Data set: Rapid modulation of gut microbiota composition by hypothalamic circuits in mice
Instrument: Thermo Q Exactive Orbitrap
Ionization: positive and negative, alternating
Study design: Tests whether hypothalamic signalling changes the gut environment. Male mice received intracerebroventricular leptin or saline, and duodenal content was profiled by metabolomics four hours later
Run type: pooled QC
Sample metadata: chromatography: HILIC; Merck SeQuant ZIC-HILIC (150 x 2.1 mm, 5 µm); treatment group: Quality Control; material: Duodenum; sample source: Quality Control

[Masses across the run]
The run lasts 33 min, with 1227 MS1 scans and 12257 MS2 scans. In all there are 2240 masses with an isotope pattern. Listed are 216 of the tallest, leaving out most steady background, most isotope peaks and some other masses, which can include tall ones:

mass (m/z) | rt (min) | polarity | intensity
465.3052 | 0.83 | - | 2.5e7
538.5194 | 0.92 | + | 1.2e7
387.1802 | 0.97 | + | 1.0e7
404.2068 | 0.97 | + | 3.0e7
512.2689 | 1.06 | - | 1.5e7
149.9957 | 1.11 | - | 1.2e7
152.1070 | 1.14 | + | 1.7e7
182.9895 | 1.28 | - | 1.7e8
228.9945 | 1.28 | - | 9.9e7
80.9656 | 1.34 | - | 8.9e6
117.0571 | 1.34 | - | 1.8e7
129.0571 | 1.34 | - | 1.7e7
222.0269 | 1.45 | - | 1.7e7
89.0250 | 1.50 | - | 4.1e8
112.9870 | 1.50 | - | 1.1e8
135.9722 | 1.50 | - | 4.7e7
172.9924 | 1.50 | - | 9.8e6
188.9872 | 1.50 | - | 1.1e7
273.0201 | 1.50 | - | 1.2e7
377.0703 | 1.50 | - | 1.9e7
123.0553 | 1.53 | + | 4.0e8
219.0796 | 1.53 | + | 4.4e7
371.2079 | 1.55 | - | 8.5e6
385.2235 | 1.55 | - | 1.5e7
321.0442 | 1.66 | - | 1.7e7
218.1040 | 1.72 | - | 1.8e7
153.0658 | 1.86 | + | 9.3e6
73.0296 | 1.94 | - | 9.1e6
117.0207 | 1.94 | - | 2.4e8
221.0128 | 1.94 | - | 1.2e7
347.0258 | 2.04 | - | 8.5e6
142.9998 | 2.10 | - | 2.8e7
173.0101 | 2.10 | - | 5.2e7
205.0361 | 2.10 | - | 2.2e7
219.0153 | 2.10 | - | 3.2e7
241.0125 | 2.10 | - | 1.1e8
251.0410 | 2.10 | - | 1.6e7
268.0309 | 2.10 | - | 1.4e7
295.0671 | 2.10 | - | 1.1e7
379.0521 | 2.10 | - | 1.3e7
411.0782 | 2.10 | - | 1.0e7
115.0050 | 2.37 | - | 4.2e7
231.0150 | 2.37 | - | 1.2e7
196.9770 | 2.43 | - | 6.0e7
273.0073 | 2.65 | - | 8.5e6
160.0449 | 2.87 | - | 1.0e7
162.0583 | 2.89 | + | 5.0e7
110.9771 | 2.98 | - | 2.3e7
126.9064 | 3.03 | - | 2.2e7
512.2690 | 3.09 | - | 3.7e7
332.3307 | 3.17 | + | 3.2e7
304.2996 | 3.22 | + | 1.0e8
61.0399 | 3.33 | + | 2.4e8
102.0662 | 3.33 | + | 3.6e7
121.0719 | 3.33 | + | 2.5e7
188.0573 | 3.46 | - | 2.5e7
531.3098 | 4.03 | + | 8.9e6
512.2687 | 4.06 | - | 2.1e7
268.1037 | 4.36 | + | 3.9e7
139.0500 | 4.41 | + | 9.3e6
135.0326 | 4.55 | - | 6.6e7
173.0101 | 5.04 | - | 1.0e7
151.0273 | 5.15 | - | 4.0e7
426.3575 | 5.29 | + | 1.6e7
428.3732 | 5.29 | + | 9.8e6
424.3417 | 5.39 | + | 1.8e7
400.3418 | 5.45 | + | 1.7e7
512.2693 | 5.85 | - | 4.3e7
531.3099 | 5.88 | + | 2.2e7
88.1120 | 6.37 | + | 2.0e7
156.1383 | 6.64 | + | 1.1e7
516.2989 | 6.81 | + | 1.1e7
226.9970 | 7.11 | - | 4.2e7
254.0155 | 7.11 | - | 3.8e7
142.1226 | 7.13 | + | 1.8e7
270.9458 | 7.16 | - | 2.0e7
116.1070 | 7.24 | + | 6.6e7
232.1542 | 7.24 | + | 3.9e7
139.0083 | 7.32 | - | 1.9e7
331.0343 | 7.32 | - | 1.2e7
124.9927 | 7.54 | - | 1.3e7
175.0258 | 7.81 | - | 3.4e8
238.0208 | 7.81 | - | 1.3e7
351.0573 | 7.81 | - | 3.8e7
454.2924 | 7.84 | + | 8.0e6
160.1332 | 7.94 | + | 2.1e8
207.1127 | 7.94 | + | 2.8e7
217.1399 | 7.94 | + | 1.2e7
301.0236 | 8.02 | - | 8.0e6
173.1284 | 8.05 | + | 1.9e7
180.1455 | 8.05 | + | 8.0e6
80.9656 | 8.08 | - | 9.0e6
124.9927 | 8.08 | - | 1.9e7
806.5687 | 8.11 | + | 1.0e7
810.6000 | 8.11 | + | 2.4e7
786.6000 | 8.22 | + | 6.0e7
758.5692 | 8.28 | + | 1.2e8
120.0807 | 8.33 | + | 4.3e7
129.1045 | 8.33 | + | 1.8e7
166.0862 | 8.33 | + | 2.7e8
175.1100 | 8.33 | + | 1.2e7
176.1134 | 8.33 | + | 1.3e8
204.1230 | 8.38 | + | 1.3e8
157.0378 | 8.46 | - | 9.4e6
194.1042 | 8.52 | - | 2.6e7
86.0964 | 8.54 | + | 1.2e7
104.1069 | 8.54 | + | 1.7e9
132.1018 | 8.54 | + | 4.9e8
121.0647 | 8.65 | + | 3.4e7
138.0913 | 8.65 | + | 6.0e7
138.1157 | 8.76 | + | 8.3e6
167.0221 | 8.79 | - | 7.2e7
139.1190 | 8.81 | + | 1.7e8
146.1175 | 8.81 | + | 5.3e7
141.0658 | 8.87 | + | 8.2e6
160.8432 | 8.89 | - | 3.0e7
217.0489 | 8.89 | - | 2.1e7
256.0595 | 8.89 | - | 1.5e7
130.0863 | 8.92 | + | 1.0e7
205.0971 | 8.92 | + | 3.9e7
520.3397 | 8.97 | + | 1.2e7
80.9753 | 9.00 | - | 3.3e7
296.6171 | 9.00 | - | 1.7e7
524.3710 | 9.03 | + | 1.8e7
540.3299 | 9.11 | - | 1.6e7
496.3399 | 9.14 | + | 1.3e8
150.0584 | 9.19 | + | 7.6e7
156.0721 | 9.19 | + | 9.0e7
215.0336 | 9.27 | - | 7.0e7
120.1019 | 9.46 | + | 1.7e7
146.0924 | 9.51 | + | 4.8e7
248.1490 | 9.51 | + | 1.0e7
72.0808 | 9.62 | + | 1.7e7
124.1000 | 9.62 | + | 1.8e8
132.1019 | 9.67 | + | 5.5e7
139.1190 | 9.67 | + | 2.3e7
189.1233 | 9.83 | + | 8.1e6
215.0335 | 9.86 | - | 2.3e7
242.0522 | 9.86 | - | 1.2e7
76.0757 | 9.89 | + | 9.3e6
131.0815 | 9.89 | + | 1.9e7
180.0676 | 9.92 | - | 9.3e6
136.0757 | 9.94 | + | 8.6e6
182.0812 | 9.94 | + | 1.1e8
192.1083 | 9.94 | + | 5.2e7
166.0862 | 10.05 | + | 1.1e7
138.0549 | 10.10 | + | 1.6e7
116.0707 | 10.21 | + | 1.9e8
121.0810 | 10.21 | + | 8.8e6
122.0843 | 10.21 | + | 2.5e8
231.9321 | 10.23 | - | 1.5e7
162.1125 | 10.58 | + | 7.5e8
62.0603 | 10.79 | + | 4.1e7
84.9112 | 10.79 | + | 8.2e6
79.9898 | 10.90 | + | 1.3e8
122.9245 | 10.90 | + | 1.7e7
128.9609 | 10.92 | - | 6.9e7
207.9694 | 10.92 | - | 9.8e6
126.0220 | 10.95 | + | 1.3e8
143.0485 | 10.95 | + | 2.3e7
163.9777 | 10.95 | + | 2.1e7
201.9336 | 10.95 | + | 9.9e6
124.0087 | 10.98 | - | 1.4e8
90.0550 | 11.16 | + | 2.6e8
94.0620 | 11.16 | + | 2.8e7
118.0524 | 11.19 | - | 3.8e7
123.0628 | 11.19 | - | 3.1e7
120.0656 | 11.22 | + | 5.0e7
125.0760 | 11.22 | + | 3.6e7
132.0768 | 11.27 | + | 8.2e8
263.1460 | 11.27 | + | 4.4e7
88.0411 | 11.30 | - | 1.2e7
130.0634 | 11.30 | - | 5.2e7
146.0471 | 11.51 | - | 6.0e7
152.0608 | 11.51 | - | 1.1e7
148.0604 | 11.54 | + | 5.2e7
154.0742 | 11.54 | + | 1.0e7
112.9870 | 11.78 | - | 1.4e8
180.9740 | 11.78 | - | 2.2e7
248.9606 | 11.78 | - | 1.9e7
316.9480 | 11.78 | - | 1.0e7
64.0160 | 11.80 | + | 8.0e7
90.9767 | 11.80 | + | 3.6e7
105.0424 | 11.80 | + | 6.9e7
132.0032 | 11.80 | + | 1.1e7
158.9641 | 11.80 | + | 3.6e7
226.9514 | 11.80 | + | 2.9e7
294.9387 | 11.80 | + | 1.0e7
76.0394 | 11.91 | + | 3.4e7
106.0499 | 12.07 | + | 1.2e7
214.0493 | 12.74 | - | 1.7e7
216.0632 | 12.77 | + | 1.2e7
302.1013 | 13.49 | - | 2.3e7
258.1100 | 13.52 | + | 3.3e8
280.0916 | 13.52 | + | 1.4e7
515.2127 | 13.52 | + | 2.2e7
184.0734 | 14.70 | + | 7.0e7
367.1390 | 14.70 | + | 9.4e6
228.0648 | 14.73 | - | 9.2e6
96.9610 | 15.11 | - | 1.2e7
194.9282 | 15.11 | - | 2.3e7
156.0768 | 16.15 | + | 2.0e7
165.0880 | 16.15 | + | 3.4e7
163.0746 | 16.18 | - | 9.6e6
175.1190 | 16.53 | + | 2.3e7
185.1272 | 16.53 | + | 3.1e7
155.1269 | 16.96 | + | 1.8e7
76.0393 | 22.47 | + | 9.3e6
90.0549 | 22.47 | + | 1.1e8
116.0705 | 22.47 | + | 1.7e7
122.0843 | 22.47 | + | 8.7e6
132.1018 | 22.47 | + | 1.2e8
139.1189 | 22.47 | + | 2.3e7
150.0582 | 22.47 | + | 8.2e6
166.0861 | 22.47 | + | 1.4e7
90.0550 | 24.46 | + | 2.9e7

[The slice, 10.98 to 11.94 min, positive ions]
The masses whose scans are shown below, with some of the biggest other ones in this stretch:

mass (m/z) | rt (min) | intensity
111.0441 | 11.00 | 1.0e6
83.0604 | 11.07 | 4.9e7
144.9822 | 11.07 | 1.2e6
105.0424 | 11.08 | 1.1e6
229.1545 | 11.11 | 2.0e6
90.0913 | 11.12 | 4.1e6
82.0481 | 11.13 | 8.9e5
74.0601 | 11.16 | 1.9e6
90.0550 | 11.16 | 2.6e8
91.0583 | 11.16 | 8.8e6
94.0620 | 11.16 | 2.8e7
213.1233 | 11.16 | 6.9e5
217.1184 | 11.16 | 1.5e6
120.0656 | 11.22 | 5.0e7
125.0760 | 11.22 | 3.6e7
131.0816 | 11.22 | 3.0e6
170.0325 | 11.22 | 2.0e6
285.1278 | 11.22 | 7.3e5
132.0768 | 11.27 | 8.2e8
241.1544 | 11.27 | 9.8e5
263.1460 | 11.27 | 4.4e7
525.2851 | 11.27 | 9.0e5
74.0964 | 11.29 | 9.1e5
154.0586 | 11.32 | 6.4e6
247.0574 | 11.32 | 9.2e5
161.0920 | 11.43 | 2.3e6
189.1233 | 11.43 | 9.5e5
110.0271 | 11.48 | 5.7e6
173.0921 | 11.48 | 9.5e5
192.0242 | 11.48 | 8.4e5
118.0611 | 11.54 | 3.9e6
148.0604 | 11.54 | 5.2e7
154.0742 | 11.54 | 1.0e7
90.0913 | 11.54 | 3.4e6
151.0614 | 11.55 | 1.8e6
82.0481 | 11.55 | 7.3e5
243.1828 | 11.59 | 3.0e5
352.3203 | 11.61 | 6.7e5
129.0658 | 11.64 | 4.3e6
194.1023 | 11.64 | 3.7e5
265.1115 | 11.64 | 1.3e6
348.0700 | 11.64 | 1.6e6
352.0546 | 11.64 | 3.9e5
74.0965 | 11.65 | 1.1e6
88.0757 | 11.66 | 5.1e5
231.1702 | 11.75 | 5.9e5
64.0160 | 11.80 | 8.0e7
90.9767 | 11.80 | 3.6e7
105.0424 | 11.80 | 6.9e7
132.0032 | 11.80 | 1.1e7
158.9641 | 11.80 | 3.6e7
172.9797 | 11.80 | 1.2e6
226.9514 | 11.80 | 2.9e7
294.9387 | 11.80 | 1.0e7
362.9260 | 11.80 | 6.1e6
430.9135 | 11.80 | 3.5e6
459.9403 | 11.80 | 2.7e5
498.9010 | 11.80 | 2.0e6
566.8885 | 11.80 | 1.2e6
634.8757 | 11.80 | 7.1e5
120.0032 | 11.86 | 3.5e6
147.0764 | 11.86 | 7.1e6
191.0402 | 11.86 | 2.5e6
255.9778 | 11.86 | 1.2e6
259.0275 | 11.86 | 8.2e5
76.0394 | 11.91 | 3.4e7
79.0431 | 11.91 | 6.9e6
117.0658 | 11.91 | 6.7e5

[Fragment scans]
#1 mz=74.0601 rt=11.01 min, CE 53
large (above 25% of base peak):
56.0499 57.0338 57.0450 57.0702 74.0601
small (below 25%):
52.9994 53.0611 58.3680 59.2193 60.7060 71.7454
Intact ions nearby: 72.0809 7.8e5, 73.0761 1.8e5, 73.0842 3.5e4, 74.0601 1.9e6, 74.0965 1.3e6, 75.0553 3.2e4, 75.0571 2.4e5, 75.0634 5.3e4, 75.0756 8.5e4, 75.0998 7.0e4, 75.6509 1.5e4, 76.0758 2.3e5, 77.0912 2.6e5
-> The ion is C3H8NO+. A better scan would help confirm this.

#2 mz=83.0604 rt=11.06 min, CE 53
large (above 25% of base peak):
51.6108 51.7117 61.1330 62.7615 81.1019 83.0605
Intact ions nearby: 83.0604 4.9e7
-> The ion is C4H7N2+. A better scan would help confirm this. Some main peaks are unassigned, so the spectrum may be mixed.

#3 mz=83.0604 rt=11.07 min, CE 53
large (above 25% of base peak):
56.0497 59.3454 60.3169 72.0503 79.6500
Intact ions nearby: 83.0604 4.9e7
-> The ion is C4H7N2+. A better scan would help confirm this. Some main peaks are unassigned, so the spectrum may be mixed.

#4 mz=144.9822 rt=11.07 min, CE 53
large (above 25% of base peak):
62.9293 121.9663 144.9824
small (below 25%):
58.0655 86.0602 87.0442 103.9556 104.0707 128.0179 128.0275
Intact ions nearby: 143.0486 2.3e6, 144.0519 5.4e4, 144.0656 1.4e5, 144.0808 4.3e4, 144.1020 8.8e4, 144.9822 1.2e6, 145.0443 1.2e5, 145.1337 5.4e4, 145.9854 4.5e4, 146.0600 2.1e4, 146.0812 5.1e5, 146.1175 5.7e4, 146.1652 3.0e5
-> Reads as inorganic or metal-containing ion.

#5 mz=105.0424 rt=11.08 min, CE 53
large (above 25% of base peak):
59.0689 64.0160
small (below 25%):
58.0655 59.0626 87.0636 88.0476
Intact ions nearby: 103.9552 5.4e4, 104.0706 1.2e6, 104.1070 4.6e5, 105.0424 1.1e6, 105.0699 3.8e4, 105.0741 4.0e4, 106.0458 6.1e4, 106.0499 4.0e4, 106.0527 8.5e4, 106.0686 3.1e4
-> The ion is C4H6N2Na+. This ion alone may not settle the call.

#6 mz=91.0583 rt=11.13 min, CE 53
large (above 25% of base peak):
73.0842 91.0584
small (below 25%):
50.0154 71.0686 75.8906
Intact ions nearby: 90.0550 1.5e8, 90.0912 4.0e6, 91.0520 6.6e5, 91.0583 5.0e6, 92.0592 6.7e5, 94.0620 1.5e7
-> The ion is C3H8NO2+. The selected precursor is its M+1 isotope peak.

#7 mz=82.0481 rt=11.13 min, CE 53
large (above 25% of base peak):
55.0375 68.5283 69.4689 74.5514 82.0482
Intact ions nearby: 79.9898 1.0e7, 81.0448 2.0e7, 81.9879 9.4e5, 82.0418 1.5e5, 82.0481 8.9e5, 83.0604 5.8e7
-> The ion is C4H5N2+. The selected precursor is its M+1 isotope peak. The spectrum may be mixed.

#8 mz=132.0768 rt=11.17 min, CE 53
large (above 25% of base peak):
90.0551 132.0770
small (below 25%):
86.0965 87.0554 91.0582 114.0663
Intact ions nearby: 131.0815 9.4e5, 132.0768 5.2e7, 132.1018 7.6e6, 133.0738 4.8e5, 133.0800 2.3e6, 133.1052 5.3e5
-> [M+H]+, C4H9N3O2, CN(CC(=O)O)C(=N)N, Creatine [level 2]. Belongs to Carboxylic acids and derivatives.
Fragment ions:
- 132.0770 = C4H10N3O2+ precursor
- 114.0663 = C4H8N3O+ (loss of H2O)
- 90.0551 = C3H8NO2+ (loss of CH2N2)
- 87.0554 = C3H7N2O+ (loss of CH3NO)

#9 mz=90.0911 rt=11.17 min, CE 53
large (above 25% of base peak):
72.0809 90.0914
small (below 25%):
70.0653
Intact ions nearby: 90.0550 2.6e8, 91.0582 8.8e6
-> Likely Dimethylethanolamine, CN(C)CCO (C4H11NO, [M+H]+). Class: Organonitrogen compounds. The spectrum may be mixed.
Fragment ions:
- 90.0914 = C4H12NO+ precursor
- 72.0809 = C4H10N+ (loss of H2O)
Chance of each structure for C4H11NO [M+H]+:
- Dimethylethanolamine, CN(C)CCO, p=0.77
- none of these, p=0.23

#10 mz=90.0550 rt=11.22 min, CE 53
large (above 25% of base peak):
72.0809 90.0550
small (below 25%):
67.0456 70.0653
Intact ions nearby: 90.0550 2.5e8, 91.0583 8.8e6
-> Best ion formula, uncertain: C3H8NO2+. May be an in-source fragment. Some main peaks are unassigned, so the spectrum may be mixed.

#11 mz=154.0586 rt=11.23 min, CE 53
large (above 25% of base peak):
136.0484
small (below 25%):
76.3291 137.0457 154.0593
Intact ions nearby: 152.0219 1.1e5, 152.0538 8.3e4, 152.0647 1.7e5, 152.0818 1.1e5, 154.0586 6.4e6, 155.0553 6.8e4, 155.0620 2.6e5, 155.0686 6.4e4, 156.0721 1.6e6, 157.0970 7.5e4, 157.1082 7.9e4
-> Comes out with scan 8, and the two masses fit one molecule, C4H9N3O2, as [M+H]+ there and [M+Na]+ here. So this ion is probably C4H9N3NaO2+.
Fragment ions:
- 154.0593 = C4H9N3NaO2+ precursor
- 136.0484 = C4H7N3NaO+ (loss of H2O)
Chance of each structure for C4H9N3O2 [M+Na]+:
- Creatine, CN(CC(=O)O)C(=N)N, p=0.28
- 2-carbamimidamidopropanoic acid, CC(NC(=N)N)C(=O)O, p=0.05
- none of these, p=0.67

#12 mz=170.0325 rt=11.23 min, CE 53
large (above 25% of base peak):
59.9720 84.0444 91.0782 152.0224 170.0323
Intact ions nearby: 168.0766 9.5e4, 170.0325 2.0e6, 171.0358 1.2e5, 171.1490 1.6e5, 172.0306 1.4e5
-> Elutes with scan 8, and together they fit one molecule, C4H9N3O2, as [M+H]+ there and [M+K]+ here. Tentatively Creatine, CN(CC(=O)O)C(=N)N (C4H9N3O2, [M+K]+). Class: Carboxylic acids and derivatives. This ion alone may not settle the call.
Fragment ions:
- 170.0323 = C4H9KN3O2+ precursor
- 152.0224 = C4H7KN3O+ (loss of H2O)
- 84.0444 = C4H6NO+ (loss of H3KN2O)

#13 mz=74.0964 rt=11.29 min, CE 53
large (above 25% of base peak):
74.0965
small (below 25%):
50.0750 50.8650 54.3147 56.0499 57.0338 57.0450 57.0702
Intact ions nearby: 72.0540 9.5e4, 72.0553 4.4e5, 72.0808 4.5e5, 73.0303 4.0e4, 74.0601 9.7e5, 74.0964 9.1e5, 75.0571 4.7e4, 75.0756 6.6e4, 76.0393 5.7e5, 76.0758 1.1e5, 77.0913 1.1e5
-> Best ion formula, uncertain: C4H12N+. The spectrum may be mixed.

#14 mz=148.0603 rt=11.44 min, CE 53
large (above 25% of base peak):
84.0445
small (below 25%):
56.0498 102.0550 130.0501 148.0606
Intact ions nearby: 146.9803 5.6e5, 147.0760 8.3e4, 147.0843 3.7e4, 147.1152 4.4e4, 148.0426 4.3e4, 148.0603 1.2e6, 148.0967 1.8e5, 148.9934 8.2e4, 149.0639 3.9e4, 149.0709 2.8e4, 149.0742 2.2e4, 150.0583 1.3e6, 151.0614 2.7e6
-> The ion is C5H10NO4+. Class: Carboxylic acids and derivatives.
Fragment ions:
- 148.0606 = C5H10NO4+ precursor
- 130.0501 = C5H8NO3+ (loss of H2O)
- 102.0550 = C4H8NO2+ (loss of CH2O2)
- 84.0445 = C4H6NO+ (loss of CH2O2 + H2O)
- 56.0498 = C3H6N+ (loss of C2H4O4)

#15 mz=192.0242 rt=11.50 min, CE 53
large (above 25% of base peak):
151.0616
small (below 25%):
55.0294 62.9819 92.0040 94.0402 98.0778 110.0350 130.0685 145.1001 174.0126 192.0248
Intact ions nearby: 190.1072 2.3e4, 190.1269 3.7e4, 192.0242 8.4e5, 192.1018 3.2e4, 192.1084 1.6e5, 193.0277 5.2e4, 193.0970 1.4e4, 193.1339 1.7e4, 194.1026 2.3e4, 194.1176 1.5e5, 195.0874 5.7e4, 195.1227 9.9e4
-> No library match. No formula scored well.

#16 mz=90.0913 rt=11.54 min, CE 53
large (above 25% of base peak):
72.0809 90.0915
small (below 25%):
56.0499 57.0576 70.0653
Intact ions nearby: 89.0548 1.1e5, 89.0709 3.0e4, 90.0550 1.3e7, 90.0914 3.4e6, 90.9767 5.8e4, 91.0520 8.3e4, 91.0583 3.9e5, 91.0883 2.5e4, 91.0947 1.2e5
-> Likely Dimethylethanolamine, CN(C)CCO (C4H11NO, [M+H]+). Class: Organonitrogen compounds. The spectrum may be mixed.
Fragment ions:
- 90.0915 = C4H12NO+ precursor
- 72.0809 = C4H10N+ (loss of H2O)
Chance of each structure for C4H11NO [M+H]+:
- Dimethylethanolamine, CN(C)CCO, p=0.77
- none of these, p=0.23

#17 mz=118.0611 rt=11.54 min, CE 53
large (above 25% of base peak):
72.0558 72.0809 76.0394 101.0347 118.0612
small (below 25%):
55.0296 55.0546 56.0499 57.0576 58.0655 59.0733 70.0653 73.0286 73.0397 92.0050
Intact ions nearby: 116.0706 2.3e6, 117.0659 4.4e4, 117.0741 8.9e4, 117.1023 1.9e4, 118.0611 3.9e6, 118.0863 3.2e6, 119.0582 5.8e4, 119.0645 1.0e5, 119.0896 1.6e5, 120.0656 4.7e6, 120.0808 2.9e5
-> C3H8N3O2+; most likely C3H7N3O2 as [M+H]+. No structure assigned. Class: Carboxylic acids and derivatives.
Fragment ions:
- 118.0612 = C3H8N3O2+ precursor
- 101.0347 = C3H5N2O2+ (loss of NH3)
- 76.0394 = C2H6NO2+ (loss of CH2N2)
- 73.0397 = C2H5N2O+ (loss of CH3NO)
- 55.0296 = C2H3N2+ (loss of CH5NO2)

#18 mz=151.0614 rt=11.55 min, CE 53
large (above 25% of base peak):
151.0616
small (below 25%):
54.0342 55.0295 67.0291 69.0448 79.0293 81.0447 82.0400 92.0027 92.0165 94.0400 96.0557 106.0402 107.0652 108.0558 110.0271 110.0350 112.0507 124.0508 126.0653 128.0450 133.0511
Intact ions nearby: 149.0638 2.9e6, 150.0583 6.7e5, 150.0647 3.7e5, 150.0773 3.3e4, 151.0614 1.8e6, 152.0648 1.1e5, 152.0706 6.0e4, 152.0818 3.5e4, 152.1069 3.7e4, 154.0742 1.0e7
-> The ion is C6H7N4O+. Class: Imidazopyrimidines.
Fragment ions:
- 151.0616 = C6H7N4O+ precursor
- 133.0511 = C6H5N4+ (loss of H2O)
- 124.0508 = C5H6N3O+ (loss of HCN)
- 112.0507 = C4H6N3O+ (loss of C2HN)
- 110.0350 = C4H4N3O+ (loss of C2H3N)
- 108.0558 = C5H6N3+ (loss of HNCO)
- 106.0402 = C5H4N3+ (loss of CH3NO)
- 96.0557 = C4H6N3+ (loss of C2HNO)
- 94.0400 = C4H4N3+ (loss of C2H3NO)
- 82.0400 = C3H4N3+ (loss of C3H3NO)
- 81.0447 = C4H5N2+ (loss of C2H2N2O)
- 79.0293 = C4H3N2+ (loss of C2H4N2O)
- 69.0448 = C3H5N2+ (loss of C3H2N2O)
- 67.0291 = C3H3N2+ (loss of C3H4N2O)
- 55.0295 = C2H3N2+ (loss of C4H4N2O)
- 54.0342 = C3H4N+ (loss of C3H3N3O)

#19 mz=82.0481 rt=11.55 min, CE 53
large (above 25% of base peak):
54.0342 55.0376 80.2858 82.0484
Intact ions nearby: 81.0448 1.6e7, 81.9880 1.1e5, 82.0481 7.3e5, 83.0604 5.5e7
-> The ion is C4H5N2+. The selected precursor is its M+1 isotope peak.

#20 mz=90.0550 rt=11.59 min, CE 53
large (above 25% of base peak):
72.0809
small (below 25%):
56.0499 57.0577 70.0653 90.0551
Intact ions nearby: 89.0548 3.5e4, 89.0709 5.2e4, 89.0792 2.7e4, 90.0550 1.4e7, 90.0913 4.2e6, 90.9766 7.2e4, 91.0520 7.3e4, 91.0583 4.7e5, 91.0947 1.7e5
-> Best ion formula, uncertain: C3H8NO2+. May be an in-source fragment. Some main peaks are unassigned, so the spectrum may be mixed.

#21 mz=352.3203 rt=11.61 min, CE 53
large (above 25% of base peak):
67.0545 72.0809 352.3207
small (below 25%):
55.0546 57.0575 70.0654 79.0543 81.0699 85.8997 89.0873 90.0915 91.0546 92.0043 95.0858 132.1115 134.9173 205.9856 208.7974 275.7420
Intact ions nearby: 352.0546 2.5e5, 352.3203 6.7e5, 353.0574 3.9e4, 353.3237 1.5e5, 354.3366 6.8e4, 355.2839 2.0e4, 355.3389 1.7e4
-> [M+H]+ of C22H41NO2; a weak lead is 2-(dimethylamino)ethyl (9Z,12Z)-octadeca-9,12-dienoate, CCCCCC=CCC=CCCCCCCCC(=O)OCCN(C)C or something close to it. Class: Fatty Acyls.
Fragment ions:
- 352.3207 = C22H42NO2+ precursor
- 95.0858 = C7H11+
- 91.0546 = C7H7+
- 90.0915 = C4H12NO+
- 81.0699 = C6H9+
- 79.0543 = C6H7+
- 72.0809 = C4H10N+
- 70.0654 = C4H8N+
- 67.0545 = C5H7+
- 55.0546 = C4H7+

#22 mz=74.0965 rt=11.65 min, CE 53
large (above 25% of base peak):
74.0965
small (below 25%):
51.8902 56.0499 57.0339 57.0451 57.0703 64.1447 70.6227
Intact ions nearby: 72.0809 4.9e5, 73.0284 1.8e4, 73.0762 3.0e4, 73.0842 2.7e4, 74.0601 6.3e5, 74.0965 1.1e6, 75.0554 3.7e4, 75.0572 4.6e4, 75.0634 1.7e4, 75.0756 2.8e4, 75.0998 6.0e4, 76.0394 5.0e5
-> Best ion formula, uncertain: C4H12N+.

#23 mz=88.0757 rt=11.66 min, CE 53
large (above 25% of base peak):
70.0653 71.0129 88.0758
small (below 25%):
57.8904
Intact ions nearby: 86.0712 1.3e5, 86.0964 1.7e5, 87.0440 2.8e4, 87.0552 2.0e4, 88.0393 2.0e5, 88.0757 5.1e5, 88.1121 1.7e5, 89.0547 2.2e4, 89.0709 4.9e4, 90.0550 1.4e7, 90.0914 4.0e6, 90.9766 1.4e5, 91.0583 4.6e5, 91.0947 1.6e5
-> C4H10NO+; most likely C4H9NO as [M+H]+. No structure assigned.

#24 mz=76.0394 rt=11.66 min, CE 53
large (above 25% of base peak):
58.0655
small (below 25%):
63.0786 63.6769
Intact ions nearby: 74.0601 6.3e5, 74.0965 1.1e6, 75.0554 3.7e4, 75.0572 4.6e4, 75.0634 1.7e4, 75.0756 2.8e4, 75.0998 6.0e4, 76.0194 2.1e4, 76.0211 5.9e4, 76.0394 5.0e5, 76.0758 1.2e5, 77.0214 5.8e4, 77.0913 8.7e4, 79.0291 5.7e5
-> Best ion formula, uncertain: C2H6NO2+. A better scan would help confirm this. Some main peaks are unassigned, so the spectrum may be mixed.

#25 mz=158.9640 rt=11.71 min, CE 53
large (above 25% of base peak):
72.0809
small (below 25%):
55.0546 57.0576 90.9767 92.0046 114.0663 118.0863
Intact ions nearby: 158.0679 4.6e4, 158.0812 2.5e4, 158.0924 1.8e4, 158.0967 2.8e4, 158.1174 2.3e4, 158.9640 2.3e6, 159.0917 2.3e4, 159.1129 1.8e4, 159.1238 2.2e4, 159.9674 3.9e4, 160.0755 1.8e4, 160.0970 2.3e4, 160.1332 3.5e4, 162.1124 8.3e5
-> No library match. No formula scored well.

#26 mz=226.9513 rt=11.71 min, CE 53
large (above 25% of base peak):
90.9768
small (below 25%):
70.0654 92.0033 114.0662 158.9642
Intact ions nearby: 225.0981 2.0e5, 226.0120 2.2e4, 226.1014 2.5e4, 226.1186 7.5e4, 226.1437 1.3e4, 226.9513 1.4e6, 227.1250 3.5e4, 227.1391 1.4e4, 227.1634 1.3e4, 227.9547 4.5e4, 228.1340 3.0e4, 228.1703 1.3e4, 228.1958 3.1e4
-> Reads as salt cluster ion.

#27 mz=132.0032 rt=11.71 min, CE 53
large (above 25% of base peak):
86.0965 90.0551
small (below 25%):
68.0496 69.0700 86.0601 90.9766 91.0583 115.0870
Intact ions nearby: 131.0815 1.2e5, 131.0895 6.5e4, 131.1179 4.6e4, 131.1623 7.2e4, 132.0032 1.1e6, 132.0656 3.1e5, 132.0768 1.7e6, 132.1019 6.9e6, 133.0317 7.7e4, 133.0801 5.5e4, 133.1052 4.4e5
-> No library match. No formula scored well. The spectrum may be mixed.

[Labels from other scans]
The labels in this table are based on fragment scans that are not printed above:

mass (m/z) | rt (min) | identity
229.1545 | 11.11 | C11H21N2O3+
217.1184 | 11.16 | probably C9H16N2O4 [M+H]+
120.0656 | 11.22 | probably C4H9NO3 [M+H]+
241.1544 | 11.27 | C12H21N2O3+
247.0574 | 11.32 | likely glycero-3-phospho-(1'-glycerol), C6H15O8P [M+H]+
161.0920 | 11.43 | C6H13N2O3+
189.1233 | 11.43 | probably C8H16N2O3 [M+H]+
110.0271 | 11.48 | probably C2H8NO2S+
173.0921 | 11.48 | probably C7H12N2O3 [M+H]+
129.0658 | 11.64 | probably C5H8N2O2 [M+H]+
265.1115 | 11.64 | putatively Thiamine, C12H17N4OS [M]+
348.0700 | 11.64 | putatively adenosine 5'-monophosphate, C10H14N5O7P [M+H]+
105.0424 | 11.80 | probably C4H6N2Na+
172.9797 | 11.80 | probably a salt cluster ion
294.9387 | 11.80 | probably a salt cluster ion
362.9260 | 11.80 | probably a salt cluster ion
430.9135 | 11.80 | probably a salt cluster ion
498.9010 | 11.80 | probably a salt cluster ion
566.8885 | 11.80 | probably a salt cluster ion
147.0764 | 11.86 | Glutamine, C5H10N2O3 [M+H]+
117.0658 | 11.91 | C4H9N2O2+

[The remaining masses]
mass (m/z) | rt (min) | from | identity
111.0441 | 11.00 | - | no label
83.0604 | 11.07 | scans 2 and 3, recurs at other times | probably C4H7N2+ (the spectrum may be mixed) (perhaps background, or a peak's tail)
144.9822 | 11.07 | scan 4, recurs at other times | probably an inorganic or metal-containing ion (perhaps background, or a peak's tail)
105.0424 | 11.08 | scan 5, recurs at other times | probably C4H6N2Na+ (perhaps background, or a peak's tail)
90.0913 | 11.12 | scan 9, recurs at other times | likely Dimethylethanolamine, C4H11NO [M+H]+ (the spectrum may be mixed) (perhaps background, or a peak's tail)
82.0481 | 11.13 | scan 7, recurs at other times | perhaps an isotope peak of C4H5N2+ (perhaps background, or a peak's tail)
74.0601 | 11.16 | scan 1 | probably C3H8NO+
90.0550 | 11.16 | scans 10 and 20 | tentatively C3H8NO2+ (the spectrum may be mixed)
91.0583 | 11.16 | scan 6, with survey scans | probably an isotope peak of 90.0550
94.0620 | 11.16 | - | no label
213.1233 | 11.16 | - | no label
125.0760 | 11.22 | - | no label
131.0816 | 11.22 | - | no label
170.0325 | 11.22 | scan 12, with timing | probably [M+K]+ of the molecule that gives 132.0768 (putatively Creatine)
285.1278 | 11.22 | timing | probably [2M+Na]+ of the molecule that gives 132.0768 (putatively Creatine)
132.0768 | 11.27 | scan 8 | putatively Creatine, C4H9N3O2 [M+H]+
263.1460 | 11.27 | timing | probably [2M+H]+ of the molecule that gives 132.0768 (putatively Creatine)
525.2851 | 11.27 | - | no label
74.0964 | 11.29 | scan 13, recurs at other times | tentatively C4H12N+ (the spectrum may be mixed) (perhaps background, or a peak's tail)
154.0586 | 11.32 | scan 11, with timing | probably [M+Na]+ of the molecule that gives 132.0768 (putatively Creatine)
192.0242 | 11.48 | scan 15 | no label
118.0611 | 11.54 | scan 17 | probably C3H7N3O2 [M+H]+
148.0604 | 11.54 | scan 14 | C5H10NO4+
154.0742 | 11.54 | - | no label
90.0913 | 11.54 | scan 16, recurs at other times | likely Dimethylethanolamine, C4H11NO [M+H]+ (the spectrum may be mixed) (perhaps background, or a peak's tail)
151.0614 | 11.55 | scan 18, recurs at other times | C6H7N4O+ (perhaps background, or a peak's tail)
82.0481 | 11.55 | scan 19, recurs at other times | perhaps an isotope peak of C4H5N2+ (perhaps background, or a peak's tail)
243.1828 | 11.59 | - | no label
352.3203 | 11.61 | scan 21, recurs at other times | tentatively 2-(dimethylamino)ethyl (9Z,12Z)-octadeca-9,12-dienoate or an isomer, C22H41NO2 [M+H]+ (perhaps background, or a peak's tail)
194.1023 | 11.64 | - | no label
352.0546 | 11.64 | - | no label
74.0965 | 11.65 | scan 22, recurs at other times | tentatively C4H12N+ (perhaps background, or a peak's tail)
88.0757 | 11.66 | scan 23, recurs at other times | probably C4H9NO [M+H]+ (perhaps background, or a peak's tail)
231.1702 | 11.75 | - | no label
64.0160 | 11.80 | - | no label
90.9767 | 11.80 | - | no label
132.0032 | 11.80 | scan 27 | no label
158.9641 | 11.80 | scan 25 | no label
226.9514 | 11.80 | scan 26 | probably a salt cluster ion
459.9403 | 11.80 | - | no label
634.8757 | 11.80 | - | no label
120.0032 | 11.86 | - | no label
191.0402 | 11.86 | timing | probably [M+2Na-H]+ of the molecule that gives 147.0764 (Glutamine)
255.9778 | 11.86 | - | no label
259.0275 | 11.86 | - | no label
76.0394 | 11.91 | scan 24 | tentatively C2H6NO2+ (the spectrum may be mixed)
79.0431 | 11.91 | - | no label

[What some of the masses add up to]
- At 11.27 min, 5 masses probably come from one molecule, putatively Creatine (C4H9N3O2): 132.0768 [M+H]+, 154.0586 [M+Na]+, 170.0325 [M+K]+, 263.1460 [2M+H]+ and 285.1278 [2M+Na]+.
- At 11.86 min, 2 masses probably come from one molecule, Glutamine (C5H10N2O3): 147.0764 [M+H]+ and 191.0402 [M+2Na-H]+.